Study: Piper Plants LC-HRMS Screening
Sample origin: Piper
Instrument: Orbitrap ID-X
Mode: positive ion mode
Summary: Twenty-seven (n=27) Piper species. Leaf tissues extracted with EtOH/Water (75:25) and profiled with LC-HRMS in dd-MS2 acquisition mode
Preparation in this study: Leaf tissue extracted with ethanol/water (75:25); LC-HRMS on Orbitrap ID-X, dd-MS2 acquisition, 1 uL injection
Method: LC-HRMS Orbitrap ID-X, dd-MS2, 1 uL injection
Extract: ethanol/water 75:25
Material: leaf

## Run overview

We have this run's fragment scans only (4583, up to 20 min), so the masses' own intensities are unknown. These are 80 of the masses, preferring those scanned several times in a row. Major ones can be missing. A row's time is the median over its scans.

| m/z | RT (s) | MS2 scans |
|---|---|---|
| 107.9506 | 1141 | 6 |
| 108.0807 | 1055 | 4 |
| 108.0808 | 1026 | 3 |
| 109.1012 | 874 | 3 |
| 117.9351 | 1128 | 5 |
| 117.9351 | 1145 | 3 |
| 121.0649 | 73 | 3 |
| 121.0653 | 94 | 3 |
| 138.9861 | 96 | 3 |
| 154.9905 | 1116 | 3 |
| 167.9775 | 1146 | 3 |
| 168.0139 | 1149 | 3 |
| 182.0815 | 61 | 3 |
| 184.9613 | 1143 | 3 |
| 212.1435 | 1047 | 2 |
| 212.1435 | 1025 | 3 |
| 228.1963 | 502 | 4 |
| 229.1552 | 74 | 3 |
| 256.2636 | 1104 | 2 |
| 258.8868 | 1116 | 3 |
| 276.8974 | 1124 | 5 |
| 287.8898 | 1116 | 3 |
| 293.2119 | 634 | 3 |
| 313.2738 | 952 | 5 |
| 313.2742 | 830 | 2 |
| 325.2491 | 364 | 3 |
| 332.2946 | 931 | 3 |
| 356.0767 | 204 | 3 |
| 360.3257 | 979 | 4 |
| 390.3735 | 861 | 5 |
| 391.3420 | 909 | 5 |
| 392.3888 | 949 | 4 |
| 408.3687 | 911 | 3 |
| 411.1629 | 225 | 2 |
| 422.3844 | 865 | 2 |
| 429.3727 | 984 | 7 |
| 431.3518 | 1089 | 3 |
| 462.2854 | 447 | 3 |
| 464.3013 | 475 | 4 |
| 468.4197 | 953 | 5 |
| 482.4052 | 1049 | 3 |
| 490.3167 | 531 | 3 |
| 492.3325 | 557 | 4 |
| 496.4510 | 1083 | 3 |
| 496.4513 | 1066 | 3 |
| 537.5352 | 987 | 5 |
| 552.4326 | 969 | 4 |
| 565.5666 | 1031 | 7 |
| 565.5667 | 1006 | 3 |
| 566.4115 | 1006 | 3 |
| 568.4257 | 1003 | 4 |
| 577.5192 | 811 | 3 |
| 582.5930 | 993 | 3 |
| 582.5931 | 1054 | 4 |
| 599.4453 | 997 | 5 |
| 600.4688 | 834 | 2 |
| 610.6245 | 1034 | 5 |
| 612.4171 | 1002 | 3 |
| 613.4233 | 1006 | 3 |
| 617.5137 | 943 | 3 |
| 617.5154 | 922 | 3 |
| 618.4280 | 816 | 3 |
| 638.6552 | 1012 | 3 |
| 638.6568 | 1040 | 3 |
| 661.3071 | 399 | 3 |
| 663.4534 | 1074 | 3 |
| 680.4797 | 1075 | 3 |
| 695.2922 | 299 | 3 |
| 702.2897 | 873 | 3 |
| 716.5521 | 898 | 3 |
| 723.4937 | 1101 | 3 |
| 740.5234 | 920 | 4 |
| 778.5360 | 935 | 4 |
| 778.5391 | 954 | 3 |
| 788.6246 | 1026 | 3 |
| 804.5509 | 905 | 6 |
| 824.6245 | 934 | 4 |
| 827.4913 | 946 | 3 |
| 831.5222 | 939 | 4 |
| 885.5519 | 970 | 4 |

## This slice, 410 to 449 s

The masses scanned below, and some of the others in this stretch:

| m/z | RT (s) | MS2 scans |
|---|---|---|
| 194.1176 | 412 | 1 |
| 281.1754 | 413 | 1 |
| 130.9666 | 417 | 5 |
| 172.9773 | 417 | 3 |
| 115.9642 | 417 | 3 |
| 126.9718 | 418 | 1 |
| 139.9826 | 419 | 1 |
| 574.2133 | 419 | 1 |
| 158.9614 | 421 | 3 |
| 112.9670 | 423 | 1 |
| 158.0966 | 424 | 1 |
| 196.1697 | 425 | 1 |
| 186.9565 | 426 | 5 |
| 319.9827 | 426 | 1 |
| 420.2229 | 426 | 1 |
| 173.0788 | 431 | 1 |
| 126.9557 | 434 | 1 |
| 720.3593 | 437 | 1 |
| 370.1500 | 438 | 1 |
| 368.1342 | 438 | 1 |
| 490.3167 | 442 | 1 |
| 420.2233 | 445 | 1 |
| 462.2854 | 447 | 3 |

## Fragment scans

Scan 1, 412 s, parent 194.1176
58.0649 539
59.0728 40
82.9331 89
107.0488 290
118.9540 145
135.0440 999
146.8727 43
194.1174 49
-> Tentatively (4-carboxyphenyl)methyl-trimethylazanium, C[N+](C)(C)Cc1ccc(C(=O)O)cc1 or a related isomer (C11H16NO2, [M]+).
Ranked candidates for C11H16NO2 [M]+:
- (4-carboxyphenyl)methyl-trimethylazanium, C[N+](C)(C)Cc1ccc(C(=O)O)cc1 0.47
- (3-carboxyphenyl)methyl-trimethylazanium, C[N+](C)(C)Cc1cccc(C(=O)O)c1 0.06
- something else 0.47
Fragment ions:
- 194.1174 C11H16NO2+ (precursor)
- 135.0440 C8H7O2+
- 107.0488 C7H7O+
- 58.0649 C3H8N+

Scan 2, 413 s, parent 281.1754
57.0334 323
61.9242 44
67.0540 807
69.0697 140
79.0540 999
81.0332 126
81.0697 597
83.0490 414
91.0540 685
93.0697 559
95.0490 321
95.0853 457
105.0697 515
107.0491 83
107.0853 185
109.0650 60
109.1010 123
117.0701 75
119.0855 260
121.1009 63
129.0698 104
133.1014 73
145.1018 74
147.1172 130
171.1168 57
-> Composition C16H25O4+; not identified further.
Fragment ions:
- 171.1168 C13H15+
- 147.1172 C11H15+
- 145.1018 C11H13+
- 133.1014 C10H13+
- 129.0698 C10H9+
- 121.1009 C9H13+
- 119.0855 C9H11+
- 117.0701 C9H9+
- 109.1010 C8H13+
- 109.0650 C7H9O+
- 107.0853 C8H11+
- 107.0491 C7H7O+
- 105.0697 C8H9+
- 95.0853 C7H11+
- 95.0490 C6H7O+
- 93.0697 C7H9+
- 91.0540 C7H7+
- 83.0490 C5H7O+
- 81.0697 C6H9+
- 81.0332 C5H5O+
- 79.0540 C6H7+
- 69.0697 C5H9+
- 67.0540 C5H7+
- 57.0334 C3H5O+

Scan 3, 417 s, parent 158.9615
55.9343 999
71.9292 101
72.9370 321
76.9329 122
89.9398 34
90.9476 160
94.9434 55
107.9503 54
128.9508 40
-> Reads as salt cluster ion.

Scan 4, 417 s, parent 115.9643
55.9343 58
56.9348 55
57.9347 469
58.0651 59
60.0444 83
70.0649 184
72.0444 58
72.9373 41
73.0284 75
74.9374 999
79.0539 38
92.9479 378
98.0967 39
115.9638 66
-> Reads as nickel adduct ion (NiC2H4NO+).

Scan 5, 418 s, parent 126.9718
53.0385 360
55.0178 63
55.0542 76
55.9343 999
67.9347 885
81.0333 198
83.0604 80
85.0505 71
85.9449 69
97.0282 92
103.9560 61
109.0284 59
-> Reads as iron adduct ion (FeC3H5NO+).

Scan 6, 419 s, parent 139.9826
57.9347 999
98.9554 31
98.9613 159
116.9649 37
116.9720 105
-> Reads as inorganic or metal-containing ion.

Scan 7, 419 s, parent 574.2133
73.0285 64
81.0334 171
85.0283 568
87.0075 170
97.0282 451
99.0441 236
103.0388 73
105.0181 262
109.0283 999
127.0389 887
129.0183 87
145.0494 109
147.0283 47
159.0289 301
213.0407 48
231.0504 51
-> Likely formula C25H32O14 ([M+NH4]+, ion C25H36NO14+).
Fragment ions:
- 231.0504 C9H11O7+
- 159.0289 C6H7O5+
- 147.0283 C5H7O5+
- 145.0494 C6H9O4+
- 129.0183 C5H5O4+
- 127.0389 C6H7O3+
- 109.0283 C6H5O2+
- 105.0181 C3H5O4+
- 103.0388 C4H7O3+
- 99.0441 C5H7O2+
- 97.0282 C5H5O2+
- 87.0075 C3H3O3+
- 85.0283 C4H5O2+
- 81.0334 C5H5O+
- 73.0285 C3H5O2+

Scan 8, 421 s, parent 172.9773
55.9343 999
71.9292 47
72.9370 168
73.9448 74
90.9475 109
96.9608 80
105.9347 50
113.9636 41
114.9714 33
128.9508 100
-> Reads as inorganic or metal-containing ion.

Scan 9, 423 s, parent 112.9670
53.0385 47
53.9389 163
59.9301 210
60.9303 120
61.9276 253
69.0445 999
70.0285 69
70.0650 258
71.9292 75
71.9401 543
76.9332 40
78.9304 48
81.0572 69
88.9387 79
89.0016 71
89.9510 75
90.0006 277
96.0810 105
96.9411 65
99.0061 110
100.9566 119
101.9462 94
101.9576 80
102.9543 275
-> Reads as inorganic or metal-containing ion.

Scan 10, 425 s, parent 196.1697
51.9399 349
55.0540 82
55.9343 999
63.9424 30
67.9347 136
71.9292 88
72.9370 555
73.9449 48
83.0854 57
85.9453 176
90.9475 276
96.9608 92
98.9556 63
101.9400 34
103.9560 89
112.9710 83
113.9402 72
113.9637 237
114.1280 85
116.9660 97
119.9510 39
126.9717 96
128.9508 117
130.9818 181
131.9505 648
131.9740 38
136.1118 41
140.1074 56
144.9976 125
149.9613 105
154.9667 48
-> Best ion formula, uncertain: C12H22NO+. Much of the strong signal is not assigned to this ion.

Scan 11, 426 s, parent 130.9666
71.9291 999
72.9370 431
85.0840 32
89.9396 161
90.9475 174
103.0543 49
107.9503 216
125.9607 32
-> Reads as inorganic or metal-containing ion.

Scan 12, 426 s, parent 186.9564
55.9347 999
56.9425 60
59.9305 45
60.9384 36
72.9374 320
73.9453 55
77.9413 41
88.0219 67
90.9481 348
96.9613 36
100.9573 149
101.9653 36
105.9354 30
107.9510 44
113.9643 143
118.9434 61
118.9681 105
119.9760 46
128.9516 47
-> Reads as inorganic or metal-containing ion.

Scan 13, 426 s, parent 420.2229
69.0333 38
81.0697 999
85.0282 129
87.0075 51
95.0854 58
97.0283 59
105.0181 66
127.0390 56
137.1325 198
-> Likely formula C19H30O9 ([M+NH4]+, ion C19H34NO9+).
Ranked candidates for C19H30O9 [M+NH4]+:
- C=CC(C)(CCC=C(C)C)OC1OC(COC(=O)CC(=O)O)C(O)C(O)C1O 0.44
- CC(C)=CCCC(C)=CCOC1OC(COC(=O)CC(=O)O)C(O)C(O)C1O 0.33
- something else 0.23
Fragment ions:
- 137.1325 C10H17+
- 127.0390 C6H7O3+
- 105.0181 C3H5O4+
- 97.0283 C5H5O2+
- 95.0854 C7H11+
- 87.0075 C3H3O3+
- 85.0282 C4H5O2+
- 81.0697 C6H9+

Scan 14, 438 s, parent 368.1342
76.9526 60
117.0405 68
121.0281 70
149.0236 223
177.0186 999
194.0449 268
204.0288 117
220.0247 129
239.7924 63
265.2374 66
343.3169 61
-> Best ion formula, uncertain: C17H22NO8+.
Fragment ions:
- 220.0247 C10H6NO5+
- 204.0288 C10H6NO4+
- 194.0449 C9H8NO4+
- 177.0186 C9H5O4+
- 149.0236 C8H5O3+
- 121.0281 C7H5O2+

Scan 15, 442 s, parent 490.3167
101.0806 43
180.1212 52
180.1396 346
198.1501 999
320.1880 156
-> Best ion formula, uncertain: C28H44NO6+.

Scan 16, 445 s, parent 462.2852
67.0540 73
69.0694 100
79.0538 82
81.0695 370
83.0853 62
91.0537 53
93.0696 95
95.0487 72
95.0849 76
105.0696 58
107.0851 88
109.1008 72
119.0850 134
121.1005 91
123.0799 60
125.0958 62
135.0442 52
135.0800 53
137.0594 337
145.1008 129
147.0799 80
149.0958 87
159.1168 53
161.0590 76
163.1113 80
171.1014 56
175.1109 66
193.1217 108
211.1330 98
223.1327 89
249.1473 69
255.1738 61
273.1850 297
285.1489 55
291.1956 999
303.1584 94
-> Likely formula C26H36O6 ([M+NH4]+, ion C26H40NO6+).
Fragment ions:
- 303.1584 C18H23O4+
- 291.1956 C18H27O3+
- 285.1489 C18H21O3+
- 273.1850 C18H25O2+
- 255.1738 C18H23O+
- 249.1473 C15H21O3+
- 223.1327 C13H19O3+
- 211.1330 C12H19O3+
- 193.1217 C12H17O2+
- 175.1109 C12H15O+
- 171.1014 C9H15O3+
- 163.1113 C11H15O+
- 161.0590 C10H9O2+
- 159.1168 C12H15+
- 149.0958 C10H13O+
- 147.0799 C10H11O+
- 145.1008 C11H13+
- 137.0594 C8H9O2+
- 135.0800 C9H11O+
- 135.0442 C8H7O2+
- 125.0958 C8H13O+
- 123.0799 C8H11O+
- 121.1005 C9H13+
- 119.0850 C9H11+
- 109.1008 C8H13+
- 107.0851 C8H11+
- 105.0696 C8H9+
- 95.0849 C7H11+
- 95.0487 C6H7O+
- 93.0696 C7H9+
- 91.0537 C7H7+
- 83.0853 C6H11+
- 81.0695 C6H9+
- 79.0538 C6H7+
- 69.0694 C5H9+
- 67.0540 C5H7+

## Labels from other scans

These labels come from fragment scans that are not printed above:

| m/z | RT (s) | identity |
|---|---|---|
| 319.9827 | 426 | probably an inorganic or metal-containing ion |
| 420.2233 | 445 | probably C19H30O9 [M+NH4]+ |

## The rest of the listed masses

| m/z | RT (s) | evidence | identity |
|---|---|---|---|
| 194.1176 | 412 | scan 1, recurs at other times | tentatively (4-carboxyphenyl)methyl-trimethylazanium or an isomer, C11H16NO2 [M]+, usually a lab contaminant (perhaps background, or a peak's tail) |
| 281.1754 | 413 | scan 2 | C16H25O4+ |
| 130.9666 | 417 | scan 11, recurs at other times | probably an inorganic or metal-containing ion (perhaps background, or a peak's tail) |
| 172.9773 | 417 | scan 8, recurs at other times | probably an inorganic or metal-containing ion (perhaps background, or a peak's tail) |
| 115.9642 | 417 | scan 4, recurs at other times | probably a nickel adduct ion (perhaps background, or a peak's tail) |
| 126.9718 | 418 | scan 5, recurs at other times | probably an iron adduct ion (perhaps background, or a peak's tail) |
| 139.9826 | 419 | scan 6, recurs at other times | probably an inorganic or metal-containing ion (perhaps background, or a peak's tail) |
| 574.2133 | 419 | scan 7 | probably C25H32O14 [M+NH4]+ |
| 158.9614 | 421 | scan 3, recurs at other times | probably a salt cluster ion (perhaps background, or a peak's tail) |
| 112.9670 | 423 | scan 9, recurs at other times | probably an inorganic or metal-containing ion (perhaps background, or a peak's tail) |
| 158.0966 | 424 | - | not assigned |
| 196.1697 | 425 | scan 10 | tentatively C12H22NO+ (the spectrum may be mixed) |
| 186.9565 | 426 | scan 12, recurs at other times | probably an inorganic or metal-containing ion (perhaps background, or a peak's tail) |
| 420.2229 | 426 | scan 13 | probably C19H30O9 [M+NH4]+ |
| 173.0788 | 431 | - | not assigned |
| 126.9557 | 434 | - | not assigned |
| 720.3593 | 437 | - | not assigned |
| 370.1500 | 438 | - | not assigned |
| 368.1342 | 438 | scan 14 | tentatively C17H22NO8+ |
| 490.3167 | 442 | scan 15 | tentatively C28H44NO6+ |
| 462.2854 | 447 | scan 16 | probably C26H36O6 [M+NH4]+ |